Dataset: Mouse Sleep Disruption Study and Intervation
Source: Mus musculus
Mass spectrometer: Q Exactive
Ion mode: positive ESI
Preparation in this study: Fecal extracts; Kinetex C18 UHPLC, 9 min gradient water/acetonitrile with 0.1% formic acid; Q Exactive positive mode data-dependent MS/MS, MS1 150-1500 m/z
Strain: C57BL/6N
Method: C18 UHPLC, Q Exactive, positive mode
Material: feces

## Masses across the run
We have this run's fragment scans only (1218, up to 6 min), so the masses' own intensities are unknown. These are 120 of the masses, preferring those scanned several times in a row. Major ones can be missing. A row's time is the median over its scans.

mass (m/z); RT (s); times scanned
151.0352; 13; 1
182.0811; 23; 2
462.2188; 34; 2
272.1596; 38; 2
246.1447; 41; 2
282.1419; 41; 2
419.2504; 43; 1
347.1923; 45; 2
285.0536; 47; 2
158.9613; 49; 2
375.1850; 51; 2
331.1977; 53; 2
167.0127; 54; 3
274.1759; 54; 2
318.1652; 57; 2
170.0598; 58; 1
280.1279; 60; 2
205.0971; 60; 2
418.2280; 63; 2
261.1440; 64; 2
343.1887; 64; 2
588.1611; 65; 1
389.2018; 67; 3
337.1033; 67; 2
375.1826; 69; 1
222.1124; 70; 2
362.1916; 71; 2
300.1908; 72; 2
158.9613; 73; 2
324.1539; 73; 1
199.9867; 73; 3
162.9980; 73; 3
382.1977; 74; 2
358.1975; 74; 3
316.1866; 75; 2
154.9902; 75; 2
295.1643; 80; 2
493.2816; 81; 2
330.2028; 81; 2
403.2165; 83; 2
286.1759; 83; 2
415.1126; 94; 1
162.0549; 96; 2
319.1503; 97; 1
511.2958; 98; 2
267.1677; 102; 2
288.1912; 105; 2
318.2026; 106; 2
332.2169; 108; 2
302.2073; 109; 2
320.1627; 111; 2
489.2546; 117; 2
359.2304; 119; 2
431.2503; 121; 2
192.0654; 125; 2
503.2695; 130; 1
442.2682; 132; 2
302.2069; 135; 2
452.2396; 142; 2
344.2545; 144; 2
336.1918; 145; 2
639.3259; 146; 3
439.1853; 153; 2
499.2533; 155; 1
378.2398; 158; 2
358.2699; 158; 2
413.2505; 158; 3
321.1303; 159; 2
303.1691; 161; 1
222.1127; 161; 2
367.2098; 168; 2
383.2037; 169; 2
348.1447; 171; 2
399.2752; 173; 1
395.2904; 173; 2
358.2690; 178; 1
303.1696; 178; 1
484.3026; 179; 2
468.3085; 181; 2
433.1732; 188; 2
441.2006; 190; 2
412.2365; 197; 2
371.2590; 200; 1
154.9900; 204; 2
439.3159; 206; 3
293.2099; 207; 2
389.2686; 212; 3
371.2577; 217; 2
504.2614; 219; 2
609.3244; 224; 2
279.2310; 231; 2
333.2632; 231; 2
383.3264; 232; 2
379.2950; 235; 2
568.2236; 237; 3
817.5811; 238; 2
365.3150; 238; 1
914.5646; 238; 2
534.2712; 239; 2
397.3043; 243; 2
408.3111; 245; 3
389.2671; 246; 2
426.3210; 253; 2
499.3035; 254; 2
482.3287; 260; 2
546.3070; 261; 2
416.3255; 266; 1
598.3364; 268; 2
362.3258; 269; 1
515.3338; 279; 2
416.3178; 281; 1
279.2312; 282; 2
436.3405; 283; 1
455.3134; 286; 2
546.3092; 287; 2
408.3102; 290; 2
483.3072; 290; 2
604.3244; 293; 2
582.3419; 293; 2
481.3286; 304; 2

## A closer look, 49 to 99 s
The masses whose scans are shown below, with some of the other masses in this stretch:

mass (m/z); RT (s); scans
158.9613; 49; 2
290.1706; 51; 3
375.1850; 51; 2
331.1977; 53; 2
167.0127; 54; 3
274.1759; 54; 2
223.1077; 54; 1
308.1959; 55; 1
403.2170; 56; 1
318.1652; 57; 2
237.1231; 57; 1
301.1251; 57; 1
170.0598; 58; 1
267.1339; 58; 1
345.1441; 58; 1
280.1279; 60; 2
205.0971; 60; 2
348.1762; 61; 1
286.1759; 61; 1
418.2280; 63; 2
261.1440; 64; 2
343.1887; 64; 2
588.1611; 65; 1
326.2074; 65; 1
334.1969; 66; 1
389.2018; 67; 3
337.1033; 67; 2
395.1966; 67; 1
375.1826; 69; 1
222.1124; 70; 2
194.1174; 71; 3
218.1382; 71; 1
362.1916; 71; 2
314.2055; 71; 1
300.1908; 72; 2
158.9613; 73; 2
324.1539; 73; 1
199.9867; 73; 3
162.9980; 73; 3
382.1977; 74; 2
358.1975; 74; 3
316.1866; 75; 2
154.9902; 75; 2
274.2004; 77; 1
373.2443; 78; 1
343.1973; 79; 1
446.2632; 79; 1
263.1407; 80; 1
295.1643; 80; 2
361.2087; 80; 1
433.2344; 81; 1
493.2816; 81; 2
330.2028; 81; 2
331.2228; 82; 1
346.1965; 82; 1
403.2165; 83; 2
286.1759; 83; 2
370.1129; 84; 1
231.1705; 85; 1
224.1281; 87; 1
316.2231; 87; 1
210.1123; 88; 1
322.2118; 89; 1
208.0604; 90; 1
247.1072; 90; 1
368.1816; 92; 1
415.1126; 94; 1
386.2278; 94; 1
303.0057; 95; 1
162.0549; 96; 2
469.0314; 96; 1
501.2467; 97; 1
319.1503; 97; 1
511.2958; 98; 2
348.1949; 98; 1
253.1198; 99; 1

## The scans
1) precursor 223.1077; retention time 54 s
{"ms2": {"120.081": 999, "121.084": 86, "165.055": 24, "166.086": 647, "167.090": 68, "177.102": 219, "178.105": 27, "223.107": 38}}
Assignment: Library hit: Glycyl-L-phenylalanine; C11H14N2O3; [M+H]+; NCC(=O)NC(Cc1ccccc1)C(=O)O. Compound class: Organic acids and derivatives > Carboxylic acids and derivatives.
Peak formulas, by exact mass: 223.107 = C11H15N2O3+ precursor | 177.102 = C10H13N2O+ | 166.086 = C9H12NO2+ (*NC(Cc1ccccc1)C(=O)O) | 165.055 = C9H9O3+ | 120.081 = C8H10N+ phenylalanine immonium

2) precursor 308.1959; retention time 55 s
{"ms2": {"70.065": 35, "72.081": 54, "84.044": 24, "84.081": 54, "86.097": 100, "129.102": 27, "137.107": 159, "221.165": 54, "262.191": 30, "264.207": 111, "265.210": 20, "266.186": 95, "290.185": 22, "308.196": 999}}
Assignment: The ion is C16H26N3O3+. Estimated probability 0.99.
Peak formulas, by exact mass: 308.196 = C16H26N3O3+ precursor | 290.185 = C16H24N3O2+ | 266.186 = C14H24N3O2+ | 264.207 = C15H26N3O+ | 262.191 = C15H24N3O+ | 221.165 = C13H21N2O+ | 137.107 = C8H13N2+ | 129.102 = C6H13N2O+ | 86.097 = C5H12N+ | 84.081 = C5H10N+ | 84.044 = C4H6NO+ | 72.081 = C4H10N+ | 70.065 = C4H8N+

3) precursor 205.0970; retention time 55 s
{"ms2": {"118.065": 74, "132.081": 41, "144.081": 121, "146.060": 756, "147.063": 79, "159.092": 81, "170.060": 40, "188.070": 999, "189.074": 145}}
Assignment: [M+H]+ of Tryptophan (C11H12N2O2); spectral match. C(=O)(O)C(N)Cc1c[nH]c2ccccc12 The isomer O=C(O)CNCc1c[nH]c2ccccc12 fits about as well. Belongs to Indoles and derivatives.
Peak formulas, by exact mass: 188.070 = C11H10NO2+ | 170.060 = C11H8NO+ | 159.092 = C10H11N2+ | 146.060 = C9H8NO+ | 144.081 = C10H10N+ | 132.081 = C9H10N+ | 118.065 = C8H8N+

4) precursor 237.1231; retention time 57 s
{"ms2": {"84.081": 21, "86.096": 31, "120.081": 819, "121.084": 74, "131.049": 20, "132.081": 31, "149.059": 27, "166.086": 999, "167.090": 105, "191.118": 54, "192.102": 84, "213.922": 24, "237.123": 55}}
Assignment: Likely formula C12H16N2O3 ([M+H]+, ion C12H17N2O3+). Estimated probability 0.98. Class: Carboxylic acids and derivatives.
Peak formulas, by exact mass: 237.123 = C12H17N2O3+ precursor | 192.102 = C11H14NO2+ | 191.118 = C11H15N2O+ | 166.086 = C9H12NO2+ | 120.081 = C8H10N+
Candidates for C12H16N2O3 [M+H]+, with the chance of each: Ala-phe, CC(N)C(=O)NC(Cc1ccccc1)C(=O)O, p=0.30 | not listed, p=0.70

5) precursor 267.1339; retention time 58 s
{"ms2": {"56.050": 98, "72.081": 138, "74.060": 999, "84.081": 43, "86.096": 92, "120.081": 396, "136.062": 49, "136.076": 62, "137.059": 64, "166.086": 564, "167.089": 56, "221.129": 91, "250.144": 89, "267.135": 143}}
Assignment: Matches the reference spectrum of H-Thr-Phe-OH. Formula C13H18N2O4, ion [M+H]+, structure OC(=O)C(Cc1ccccc1)NC(=O)C(N)C(C)O.
Peak formulas, by exact mass: 267.135 = C13H19N2O4+ precursor | 221.129 = C12H17N2O2+ | 166.086 = C9H12NO2+ (*NC(Cc1ccccc1)C(=O)O) | 137.059 = C8H9O2+ | 136.076 = C8H10NO+ | 120.081 = C8H10N+ phenylalanine immonium | 86.096 = C5H12N+ | 84.081 = C5H10N+ | 74.060 = C3H8NO+ | 72.081 = C4H10N+ | 56.050 = C3H6N+

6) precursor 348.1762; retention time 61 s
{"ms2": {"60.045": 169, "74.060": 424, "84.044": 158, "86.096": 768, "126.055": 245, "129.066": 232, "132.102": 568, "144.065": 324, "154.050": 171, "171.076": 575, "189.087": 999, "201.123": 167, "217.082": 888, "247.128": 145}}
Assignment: Likely formula C14H25N3O7 ([M+H]+, ion C14H26N3O7+). Estimated probability 0.99.
Peak formulas, by exact mass: 247.128 = C10H19N2O5+ | 217.082 = C8H13N2O5+ | 201.123 = C9H17N2O3+ | 189.087 = C7H13N2O4+ | 171.076 = C7H11N2O3+ | 154.050 = C7H8NO3+ | 144.065 = C6H10NO3+ | 132.102 = C6H14NO2+ | 129.066 = C5H9N2O2+ | 126.055 = C6H8NO2+ | 86.096 = C5H12N+ | 84.044 = C4H6NO+ | 74.060 = C3H8NO+ | 60.045 = C2H6NO+

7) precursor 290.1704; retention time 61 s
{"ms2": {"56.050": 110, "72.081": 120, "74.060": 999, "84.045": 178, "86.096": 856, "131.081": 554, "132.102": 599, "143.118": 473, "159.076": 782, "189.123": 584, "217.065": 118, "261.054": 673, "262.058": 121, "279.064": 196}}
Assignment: Likely formula C12H23N3O5 ([M+H]+, ion C12H24N3O5+). Estimated probability 1.00.
Peak formulas, by exact mass: 189.123 = C8H17N2O3+ | 159.076 = C6H11N2O3+ | 143.118 = C7H15N2O+ | 132.102 = C6H14NO2+ | 131.081 = C5H11N2O2+ | 86.096 = C5H12N+ | 84.045 = C4H6NO+ | 74.060 = C3H8NO+ | 72.081 = C4H10N+ | 56.050 = C3H6N+

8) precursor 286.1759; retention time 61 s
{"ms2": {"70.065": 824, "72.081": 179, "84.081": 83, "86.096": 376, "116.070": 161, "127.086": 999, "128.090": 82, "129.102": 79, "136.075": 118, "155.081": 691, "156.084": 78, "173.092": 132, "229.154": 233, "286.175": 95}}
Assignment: Likely formula C13H23N3O4 ([M+H]+, ion C13H24N3O4+). Estimated probability 0.97.
Peak formulas, by exact mass: 286.175 = C13H24N3O4+ precursor | 229.154 = C11H21N2O3+ | 173.092 = C7H13N2O3+ | 155.081 = C7H11N2O2+ | 136.075 = C8H10NO+ | 129.102 = C6H13N2O+ | 127.086 = C6H11N2O+ | 116.070 = C5H10NO2+ | 86.096 = C5H12N+ | 84.081 = C5H10N+ | 72.081 = C4H10N+ | 70.065 = C4H8N+
Candidates for C13H23N3O4 [M+H]+, with the chance of each: Gly-Pro-Ile, CCC(C)C(NC(=O)C1CCCN1C(=O)CN)C(=O)O, p=0.15 | Gly-Pro-Leu, CC(C)CC(NC(=O)C1CCCN1C(=O)CN)C(=O)O, p=0.10 | not listed, p=0.75

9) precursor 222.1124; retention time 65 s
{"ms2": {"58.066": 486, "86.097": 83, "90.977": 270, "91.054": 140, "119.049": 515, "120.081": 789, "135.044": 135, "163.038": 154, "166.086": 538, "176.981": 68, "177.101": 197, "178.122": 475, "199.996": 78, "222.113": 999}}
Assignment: Likely formula C12H15NO3 ([M+H]+, ion C12H16NO3+). Estimated probability 0.70.
Peak formulas, by exact mass: 222.113 = C12H16NO3+ precursor | 178.122 = C11H16NO+ | 166.086 = C9H12NO2+ | 163.038 = C9H7O3+ | 135.044 = C8H7O2+ | 120.081 = C8H10N+ | 119.049 = C8H7O+ | 91.054 = C7H7+ | 86.097 = C5H12N+ | 58.066 = C3H8N+

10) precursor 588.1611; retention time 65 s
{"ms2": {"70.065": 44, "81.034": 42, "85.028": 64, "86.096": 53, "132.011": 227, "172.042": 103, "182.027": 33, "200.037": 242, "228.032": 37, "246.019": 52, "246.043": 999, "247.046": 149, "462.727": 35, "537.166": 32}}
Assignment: Fragments with one fitting formula: 86.096 C5H12N+, 85.028 C4H5O2+. Formula: undetermined. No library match.

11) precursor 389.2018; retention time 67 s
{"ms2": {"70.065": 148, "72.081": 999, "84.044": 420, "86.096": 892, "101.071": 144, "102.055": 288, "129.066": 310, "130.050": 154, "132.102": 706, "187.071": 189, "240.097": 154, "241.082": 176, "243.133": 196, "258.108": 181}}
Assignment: Likely formula C16H28N4O7 ([M+H]+, ion C16H29N4O7+). Estimated probability 0.99.
Peak formulas, by exact mass: 258.108 = C10H16N3O5+ | 243.133 = C11H19N2O4+ | 241.082 = C10H13N2O5+ | 240.097 = C10H14N3O4+ | 187.071 = C7H11N2O4+ | 132.102 = C6H14NO2+ | 130.050 = C5H8NO3+ | 129.066 = C5H9N2O2+ | 102.055 = C4H8NO2+ | 101.071 = C4H9N2O+ | 86.096 = C5H12N+ | 84.044 = C4H6NO+ | 72.081 = C4H10N+ | 70.065 = C4H8N+

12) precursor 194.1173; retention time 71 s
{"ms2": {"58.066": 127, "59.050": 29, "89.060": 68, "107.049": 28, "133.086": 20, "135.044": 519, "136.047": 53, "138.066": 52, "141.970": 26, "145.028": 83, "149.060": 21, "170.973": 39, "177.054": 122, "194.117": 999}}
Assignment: The ion is C11H16NO2+. Estimated probability 1.00.
Peak formulas, by exact mass: 194.117 = C11H16NO2+ precursor | 149.060 = C9H9O2+ | 135.044 = C8H7O2+ | 107.049 = C7H7O+ | 59.050 = C3H7O+ | 58.066 = C3H8N+
Candidates for C11H16NO2 [M]+, with the chance of each: (4-carboxyphenyl)methyl-trimethylazanium, C[N+](C)(C)Cc1ccc(C(=O)O)cc1, p=0.15 | not listed, p=0.85

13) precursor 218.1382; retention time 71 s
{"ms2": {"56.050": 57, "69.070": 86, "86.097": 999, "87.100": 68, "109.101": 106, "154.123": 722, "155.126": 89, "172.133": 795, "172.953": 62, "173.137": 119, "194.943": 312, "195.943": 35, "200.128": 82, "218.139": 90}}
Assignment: The ion is C10H20NO4+. Estimated probability 1.00.
Peak formulas, by exact mass: 218.139 = C10H20NO4+ precursor | 200.128 = C10H18NO3+ | 172.133 = C9H18NO2+ | 154.123 = C9H16NO+ | 109.101 = C8H13+ | 86.097 = C5H12N+ | 69.070 = C5H9+ | 56.050 = C3H6N+

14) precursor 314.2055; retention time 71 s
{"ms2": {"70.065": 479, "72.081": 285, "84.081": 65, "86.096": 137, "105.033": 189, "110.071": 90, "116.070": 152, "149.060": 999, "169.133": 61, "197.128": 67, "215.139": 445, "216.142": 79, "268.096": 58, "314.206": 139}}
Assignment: Likely formula C15H27N3O4 ([M+H]+, ion C15H28N3O4+). Estimated probability 0.99.
Peak formulas, by exact mass: 314.206 = C15H28N3O4+ precursor | 215.139 = C10H19N2O3+ | 197.128 = C10H17N2O2+ | 169.133 = C9H17N2O+ | 149.060 = C9H9O2+ | 116.070 = C5H10NO2+ | 110.071 = C5H8N3+ | 105.033 = C7H5O+ | 86.096 = C5H12N+ | 84.081 = C5H10N+ | 72.081 = C4H10N+ | 70.065 = C4H8N+
Candidates for C15H27N3O4 [M+H]+, with the chance of each: Val-Val-Pro, CC(C)C(N)C(=O)NC(C(=O)N1CCCC1C(=O)O)C(C)C, p=0.19 | Val-Pro-Val, CC(C)C(N)C(=O)N1CCCC1C(=O)NC(C(=O)O)C(C)C, p=0.14 | Pro-Val-Val, CC(C)C(NC(=O)C(NC(=O)C1CCCN1)C(C)C)C(=O)O, p=0.05 | not listed, p=0.62

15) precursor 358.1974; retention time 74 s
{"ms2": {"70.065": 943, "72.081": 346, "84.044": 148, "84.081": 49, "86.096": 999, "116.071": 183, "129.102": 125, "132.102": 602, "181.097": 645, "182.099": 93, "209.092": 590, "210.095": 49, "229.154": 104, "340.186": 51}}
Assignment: Likely formula C16H27N3O6 ([M+H]+, ion C16H28N3O6+). Estimated probability 0.97. Class: Carboxylic acids and derivatives.
Peak formulas, by exact mass: 340.186 = C16H26N3O5+ | 229.154 = C11H21N2O3+ | 209.092 = C10H13N2O3+ | 181.097 = C9H13N2O2+ | 132.102 = C6H14NO2+ | 129.102 = C6H13N2O+ | 116.071 = C5H10NO2+ | 86.096 = C5H12N+ | 84.081 = C5H10N+ | 84.044 = C4H6NO+ | 72.081 = C4H10N+ | 70.065 = C4H8N+
Candidates for C16H27N3O6 [M+H]+, with the chance of each: Pro-Glu-Ile, CCC(C)C(NC(=O)C(CCC(=O)O)NC(=O)C1CCCN1)C(=O)O, p=0.12 | Glu-Ile-Pro, CCC(C)C(NC(=O)C(N)CCC(=O)O)C(=O)N1CCCC1C(=O)O, p=0.03 | not listed, p=0.85

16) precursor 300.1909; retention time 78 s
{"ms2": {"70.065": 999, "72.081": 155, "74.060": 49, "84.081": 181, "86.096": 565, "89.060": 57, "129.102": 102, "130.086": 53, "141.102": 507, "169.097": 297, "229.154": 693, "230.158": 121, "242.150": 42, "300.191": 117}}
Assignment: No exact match. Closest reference: diprotin A, CCC(C)C(N)C(=O)N1CCCC1C(=O)NC(C(=O)O)C(C)CC ([M+H]+ 342.2387), shifted by -42.0470 (-C3H6). Likely C14H25N3O4, observed as [M+H]+. The link is tentative.
Peak formulas, by exact mass: 300.191 = C14H26N3O4+ precursor | 229.154 = C11H21N2O3+ | 169.097 = C8H13N2O2+ | 141.102 = C7H13N2O+ | 129.102 = C6H13N2O+ | 86.096 = C5H12N+ | 84.081 = C5H10N+ | 72.081 = C4H10N+ | 70.065 = C4H8N+

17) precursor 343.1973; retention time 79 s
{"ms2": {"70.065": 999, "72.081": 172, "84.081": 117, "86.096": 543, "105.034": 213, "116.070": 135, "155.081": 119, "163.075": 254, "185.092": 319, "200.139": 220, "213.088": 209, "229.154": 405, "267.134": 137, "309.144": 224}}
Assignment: Likely formula C15H26N4O5 ([M+H]+, ion C15H27N4O5+). Estimated probability 0.96.
Peak formulas, by exact mass: 267.134 = C13H19N2O4+ | 229.154 = C11H21N2O3+ | 213.088 = C9H13N2O4+ | 200.139 = C9H18N3O2+ | 185.092 = C8H13N2O3+ | 163.075 = C10H11O2+ | 155.081 = C7H11N2O2+ | 116.070 = C5H10NO2+ | 105.034 = C7H5O+ | 86.096 = C5H12N+ | 84.081 = C5H10N+ | 72.081 = C4H10N+ | 70.065 = C4H8N+

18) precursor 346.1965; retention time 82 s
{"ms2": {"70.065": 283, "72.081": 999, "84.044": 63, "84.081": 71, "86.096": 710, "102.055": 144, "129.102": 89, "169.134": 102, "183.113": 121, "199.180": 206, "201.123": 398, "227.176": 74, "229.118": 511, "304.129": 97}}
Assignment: Likely formula C15H27N3O6 ([M+H]+, ion C15H28N3O6+). Estimated probability 0.99.
Peak formulas, by exact mass: 229.118 = C10H17N2O4+ | 227.176 = C12H23N2O2+ | 201.123 = C9H17N2O3+ | 199.180 = C11H23N2O+ | 183.113 = C9H15N2O2+ | 169.134 = C9H17N2O+ | 129.102 = C6H13N2O+ | 102.055 = C4H8NO2+ | 86.096 = C5H12N+ | 84.081 = C5H10N+ | 84.044 = C4H6NO+ | 72.081 = C4H10N+ | 70.065 = C4H8N+

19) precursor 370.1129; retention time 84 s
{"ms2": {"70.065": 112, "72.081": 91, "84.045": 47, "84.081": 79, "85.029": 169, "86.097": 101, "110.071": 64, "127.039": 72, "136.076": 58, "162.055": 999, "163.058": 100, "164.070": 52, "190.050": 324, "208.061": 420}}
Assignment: Likely formula C16H19NO9 ([M+H]+, ion C16H20NO9+). Estimated probability 0.96.
Peak formulas, by exact mass: 208.061 = C10H10NO4+ | 190.050 = C10H8NO3+ | 164.070 = C9H10NO2+ | 162.055 = C9H8NO2+ | 136.076 = C8H10NO+ | 127.039 = C6H7O3+ | 86.097 = C5H12N+ | 85.029 = C4H5O2+ | 84.081 = C5H10N+ | 84.045 = C4H6NO+ | 72.081 = C4H10N+ | 70.065 = C4H8N+
Candidates for C16H19NO9 [M+H]+, with the chance of each: 7-hydroxy-2-oxindole-3-acetic acid beta-glucoside, O=C(O)CC1C(=O)Nc2c(OC3OC(CO)C(O)C(O)C3O)cccc21, p=0.14 | not listed, p=0.86

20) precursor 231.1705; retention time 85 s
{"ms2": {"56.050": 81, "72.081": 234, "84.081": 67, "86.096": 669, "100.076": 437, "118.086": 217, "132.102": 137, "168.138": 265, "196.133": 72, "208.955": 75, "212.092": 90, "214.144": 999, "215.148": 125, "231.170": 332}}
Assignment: Likely formula C11H22N2O3 ([M+H]+, ion C11H23N2O3+). Estimated probability 0.99. Class: Carboxylic acids and derivatives.
Peak formulas, by exact mass: 231.170 = C11H23N2O3+ precursor | 214.144 = C11H20NO3+ | 196.133 = C11H18NO2+ | 168.138 = C10H18NO+ | 132.102 = C6H14NO2+ | 118.086 = C5H12NO2+ | 100.076 = C5H10NO+ | 86.096 = C5H12N+ | 84.081 = C5H10N+ | 72.081 = C4H10N+ | 56.050 = C3H6N+
Candidates for C11H22N2O3 [M+H]+, with the chance of each: 2-(5-aminopentanoylamino)-4-methylpentanoic acid, CC(C)CC(NC(=O)CCCCN)C(=O)O, p=0.36 | not listed, p=0.64

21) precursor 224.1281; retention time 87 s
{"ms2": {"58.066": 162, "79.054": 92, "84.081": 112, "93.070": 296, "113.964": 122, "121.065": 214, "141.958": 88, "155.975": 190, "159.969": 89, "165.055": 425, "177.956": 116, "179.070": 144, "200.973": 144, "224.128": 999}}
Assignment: The ion is C12H18NO3+. Estimated probability 0.95.
Peak formulas, by exact mass: 224.128 = C12H18NO3+ precursor | 179.070 = C10H11O3+ | 165.055 = C9H9O3+ | 121.065 = C8H9O+ | 93.070 = C7H9+ | 84.081 = C5H10N+ | 79.054 = C6H7+ | 58.066 = C3H8N+

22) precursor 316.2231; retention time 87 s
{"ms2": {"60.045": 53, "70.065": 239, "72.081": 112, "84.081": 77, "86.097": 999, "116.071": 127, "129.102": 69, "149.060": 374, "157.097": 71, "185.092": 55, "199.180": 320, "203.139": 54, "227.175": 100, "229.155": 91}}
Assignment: Likely formula C15H29N3O4 ([M+H]+, ion C15H30N3O4+). Estimated probability 0.99.
Peak formulas, by exact mass: 229.155 = C11H21N2O3+ | 227.175 = C12H23N2O2+ | 203.139 = C9H19N2O3+ | 199.180 = C11H23N2O+ | 185.092 = C8H13N2O3+ | 157.097 = C7H13N2O2+ | 149.060 = C9H9O2+ | 129.102 = C6H13N2O+ | 116.071 = C5H10NO2+ | 86.097 = C5H12N+ | 84.081 = C5H10N+ | 72.081 = C4H10N+ | 70.065 = C4H8N+ | 60.045 = C2H6NO+

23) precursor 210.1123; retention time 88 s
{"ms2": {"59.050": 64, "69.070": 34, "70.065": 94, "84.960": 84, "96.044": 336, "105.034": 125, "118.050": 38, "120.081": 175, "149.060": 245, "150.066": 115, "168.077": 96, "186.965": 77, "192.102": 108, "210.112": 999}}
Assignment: The ion is C11H16NO3+. Estimated probability 0.99.
Peak formulas, by exact mass: 210.112 = C11H16NO3+ precursor | 192.102 = C11H14NO2+ | 149.060 = C9H9O2+ | 120.081 = C8H10N+ | 118.050 = C4H8NO3+ | 105.034 = C7H5O+ | 96.044 = C5H6NO+ | 70.065 = C4H8N+ | 69.070 = C5H9+ | 59.050 = C3H7O+

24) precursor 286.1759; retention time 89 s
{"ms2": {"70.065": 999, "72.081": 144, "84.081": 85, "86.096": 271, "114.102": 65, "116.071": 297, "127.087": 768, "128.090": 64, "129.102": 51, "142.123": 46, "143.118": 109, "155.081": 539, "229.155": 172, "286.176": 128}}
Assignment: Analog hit: diprotin A | CCC(C)C(N)C(=O)N1CCCC1C(=O)NC(C(=O)O)C(C)CC | [M+H]+ | delta -56.0626 | -C4H8. That gives C13H23N3O4 ([M+H]+). The link is tentative.
Peak formulas, by exact mass: 286.176 = C13H24N3O4+ precursor | 229.155 = C11H21N2O3+ | 155.081 = C7H11N2O2+ | 129.102 = C6H13N2O+ | 127.087 = C6H11N2O+ | 116.071 = C5H10NO2+ | 86.096 = C5H12N+ | 84.081 = C5H10N+ | 72.081 = C4H10N+ | 70.065 = C4H8N+

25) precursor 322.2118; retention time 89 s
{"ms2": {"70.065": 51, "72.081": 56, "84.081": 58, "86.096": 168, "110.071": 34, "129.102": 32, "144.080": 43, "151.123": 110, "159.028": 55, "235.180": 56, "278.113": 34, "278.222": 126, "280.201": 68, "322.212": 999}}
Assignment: Likely formula C17H27N3O3 ([M+H]+, ion C17H28N3O3+). Estimated probability 0.75.
Peak formulas, by exact mass: 322.212 = C17H28N3O3+ precursor | 280.201 = C15H26N3O2+ | 278.222 = C16H28N3O+ | 235.180 = C14H23N2O+ | 151.123 = C9H15N2+ | 144.080 = C10H10N+ | 129.102 = C6H13N2O+ | 110.071 = C5H8N3+ | 86.096 = C5H12N+ | 84.081 = C5H10N+ | 72.081 = C4H10N+ | 70.065 = C4H8N+

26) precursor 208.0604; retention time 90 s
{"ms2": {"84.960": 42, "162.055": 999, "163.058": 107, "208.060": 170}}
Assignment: Likely formula C10H9NO4 ([M+H]+, ion C10H10NO4+). Estimated probability 0.92.
Peak formulas, by exact mass: 208.060 = C10H10NO4+ precursor | 162.055 = C9H8NO2+

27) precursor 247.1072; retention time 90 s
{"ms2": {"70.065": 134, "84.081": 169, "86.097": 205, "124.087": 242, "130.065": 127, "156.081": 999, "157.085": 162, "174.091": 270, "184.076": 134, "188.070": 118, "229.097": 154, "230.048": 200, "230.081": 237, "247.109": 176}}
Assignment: Likely formula C13H14N2O3 ([M+H]+, ion C13H15N2O3+). Estimated probability 0.93.
Peak formulas, by exact mass: 247.109 = C13H15N2O3+ precursor | 230.081 = C13H12NO3+ | 229.097 = C13H13N2O2+ | 188.070 = C11H10NO2+ | 184.076 = C12H10NO+ | 174.091 = C11H12NO+ | 156.081 = C11H10N+ | 130.065 = C9H8N+ | 84.081 = C5H10N+ | 70.065 = C4H8N+
Candidates for C13H14N2O3 [M+H]+, with the chance of each: O=C(O)C1Cc2c([nH]c3ccccc23)C(CO)N1, p=0.43 | 2-amino-5-(1H-indol-3-yl)-4-oxopentanoic acid, NC(CC(=O)Cc1c[nH]c2ccccc12)C(=O)O, p=0.04 | not listed, p=0.53

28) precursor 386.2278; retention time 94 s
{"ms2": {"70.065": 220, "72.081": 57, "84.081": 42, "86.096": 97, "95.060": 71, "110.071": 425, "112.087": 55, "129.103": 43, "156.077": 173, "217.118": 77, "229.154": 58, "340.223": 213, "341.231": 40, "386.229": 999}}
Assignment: Ion formula probably C18H32N3O6+. Estimated probability 0.89. Class: Carboxylic acids and derivatives.
Peak formulas, by exact mass: 386.229 = C18H32N3O6+ precursor | 340.223 = C17H30N3O4+ | 229.154 = C11H21N2O3+ | 217.118 = C9H17N2O4+ | 156.077 = C6H10N3O2+ | 129.103 = C6H13N2O+ | 112.087 = C5H10N3+ | 110.071 = C5H8N3+ | 95.060 = C5H7N2+ | 86.096 = C5H12N+ | 84.081 = C5H10N+ | 72.081 = C4H10N+ | 70.065 = C4H8N+

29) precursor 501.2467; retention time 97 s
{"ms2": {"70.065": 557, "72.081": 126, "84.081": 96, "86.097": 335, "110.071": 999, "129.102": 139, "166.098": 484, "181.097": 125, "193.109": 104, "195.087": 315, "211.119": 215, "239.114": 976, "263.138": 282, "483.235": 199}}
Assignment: Likely formula C24H32N6O6 ([M+H]+, ion C24H33N6O6+). Estimated probability 1.00. Class: Polypeptides.
Peak formulas, by exact mass: 483.235 = C24H31N6O5+ | 263.138 = C14H19N2O3+ | 239.114 = C10H15N4O3+ | 211.119 = C9H15N4O2+ | 193.109 = C9H13N4O+ | 181.097 = C9H13N2O2+ | 166.098 = C8H12N3O+ | 129.102 = C6H13N2O+ | 110.071 = C5H8N3+ | 86.097 = C5H12N+ | 84.081 = C5H10N+ | 72.081 = C4H10N+ | 70.065 = C4H8N+
Candidates for C24H32N6O6 [M+H]+, with the chance of each: CC(O)C(NC(=O)C(N)Cc1cnc[nH]1)C(=O)N1CCCC1C(=O)NC(Cc1ccccc1)C(=O)O (in silico), p=0.21 | not listed, p=0.79

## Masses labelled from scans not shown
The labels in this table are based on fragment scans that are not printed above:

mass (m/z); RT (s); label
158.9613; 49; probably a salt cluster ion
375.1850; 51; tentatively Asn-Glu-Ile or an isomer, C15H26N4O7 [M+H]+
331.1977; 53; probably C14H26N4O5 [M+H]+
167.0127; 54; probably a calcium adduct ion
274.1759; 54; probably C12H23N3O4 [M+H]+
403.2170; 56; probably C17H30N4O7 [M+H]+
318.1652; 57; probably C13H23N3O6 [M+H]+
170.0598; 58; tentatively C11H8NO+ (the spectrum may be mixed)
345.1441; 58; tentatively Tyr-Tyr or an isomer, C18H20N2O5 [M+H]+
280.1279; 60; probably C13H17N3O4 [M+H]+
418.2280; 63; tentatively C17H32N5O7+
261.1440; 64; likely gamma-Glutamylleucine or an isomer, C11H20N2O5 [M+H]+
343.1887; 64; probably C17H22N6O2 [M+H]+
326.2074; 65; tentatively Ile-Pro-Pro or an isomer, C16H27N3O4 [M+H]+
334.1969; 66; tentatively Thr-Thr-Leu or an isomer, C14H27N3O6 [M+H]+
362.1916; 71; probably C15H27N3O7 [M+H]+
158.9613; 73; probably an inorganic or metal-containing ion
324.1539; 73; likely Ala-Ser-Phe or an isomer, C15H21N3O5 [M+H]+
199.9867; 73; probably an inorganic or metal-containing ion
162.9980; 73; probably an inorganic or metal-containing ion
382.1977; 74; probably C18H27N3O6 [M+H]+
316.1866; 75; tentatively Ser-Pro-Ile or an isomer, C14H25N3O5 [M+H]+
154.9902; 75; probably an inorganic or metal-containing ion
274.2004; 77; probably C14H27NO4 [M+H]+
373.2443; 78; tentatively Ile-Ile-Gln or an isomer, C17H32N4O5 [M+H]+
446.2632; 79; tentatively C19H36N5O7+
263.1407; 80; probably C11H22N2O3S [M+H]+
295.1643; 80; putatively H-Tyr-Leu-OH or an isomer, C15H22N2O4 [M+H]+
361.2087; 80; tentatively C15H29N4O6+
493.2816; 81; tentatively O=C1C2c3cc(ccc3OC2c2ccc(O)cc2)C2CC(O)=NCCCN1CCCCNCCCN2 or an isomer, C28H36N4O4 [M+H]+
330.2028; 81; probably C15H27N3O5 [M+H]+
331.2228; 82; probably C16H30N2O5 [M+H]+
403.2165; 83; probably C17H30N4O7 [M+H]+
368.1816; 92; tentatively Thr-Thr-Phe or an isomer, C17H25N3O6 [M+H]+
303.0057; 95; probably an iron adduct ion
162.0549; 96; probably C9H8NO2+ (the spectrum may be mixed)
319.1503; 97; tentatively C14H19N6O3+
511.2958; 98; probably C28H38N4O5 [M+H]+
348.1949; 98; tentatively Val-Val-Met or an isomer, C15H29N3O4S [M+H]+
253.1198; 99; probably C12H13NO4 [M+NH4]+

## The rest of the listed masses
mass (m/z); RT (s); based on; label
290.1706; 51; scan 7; probably C12H23N3O5 [M+H]+
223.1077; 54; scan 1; putatively Glycyl-L-phenylalanine, C11H14N2O3 [M+H]+
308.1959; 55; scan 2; C16H26N3O3+
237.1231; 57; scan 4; probably C12H16N2O3 [M+H]+
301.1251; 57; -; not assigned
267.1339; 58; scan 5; putatively H-Thr-Phe-OH, C13H18N2O4 [M+H]+
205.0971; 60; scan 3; putatively Tryptophan or an isomer, C11H12N2O2 [M+H]+
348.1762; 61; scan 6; probably C14H25N3O7 [M+H]+
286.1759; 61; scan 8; probably C13H23N3O4 [M+H]+
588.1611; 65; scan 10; not assigned
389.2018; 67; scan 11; probably C16H28N4O7 [M+H]+
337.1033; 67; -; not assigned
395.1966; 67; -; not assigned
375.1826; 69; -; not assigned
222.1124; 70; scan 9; probably C12H15NO3 [M+H]+
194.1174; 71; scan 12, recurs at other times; C11H16NO2+ (perhaps background, or a peak's tail)
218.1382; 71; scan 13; C10H20NO4+
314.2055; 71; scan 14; probably C15H27N3O4 [M+H]+
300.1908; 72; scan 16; probably C14H25N3O4 [M+H]+
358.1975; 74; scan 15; probably C16H27N3O6 [M+H]+
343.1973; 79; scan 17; probably C15H26N4O5 [M+H]+
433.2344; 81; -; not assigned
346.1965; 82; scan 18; probably C15H27N3O6 [M+H]+
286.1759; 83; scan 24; probably C13H23N3O4 [M+H]+
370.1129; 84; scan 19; probably C16H19NO9 [M+H]+
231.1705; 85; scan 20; probably C11H22N2O3 [M+H]+
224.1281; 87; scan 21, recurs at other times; C12H18NO3+ (perhaps background, or a peak's tail)
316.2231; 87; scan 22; probably C15H29N3O4 [M+H]+
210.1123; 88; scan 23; C11H16NO3+
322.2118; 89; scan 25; probably C17H27N3O3 [M+H]+
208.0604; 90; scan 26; probably C10H9NO4 [M+H]+
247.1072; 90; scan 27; probably C13H14N2O3 [M+H]+
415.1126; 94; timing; probably [2M+H]+ of the molecule that gives 208.0604 (C10H9NO4)
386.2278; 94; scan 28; tentatively C18H32N3O6+
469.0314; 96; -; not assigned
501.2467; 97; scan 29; probably C24H32N6O6 [M+H]+

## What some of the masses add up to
- At 90 s, 2 masses probably come from one molecule, C10H9NO4: 208.0604 [M+H]+ and 415.1126 [2M+H]+.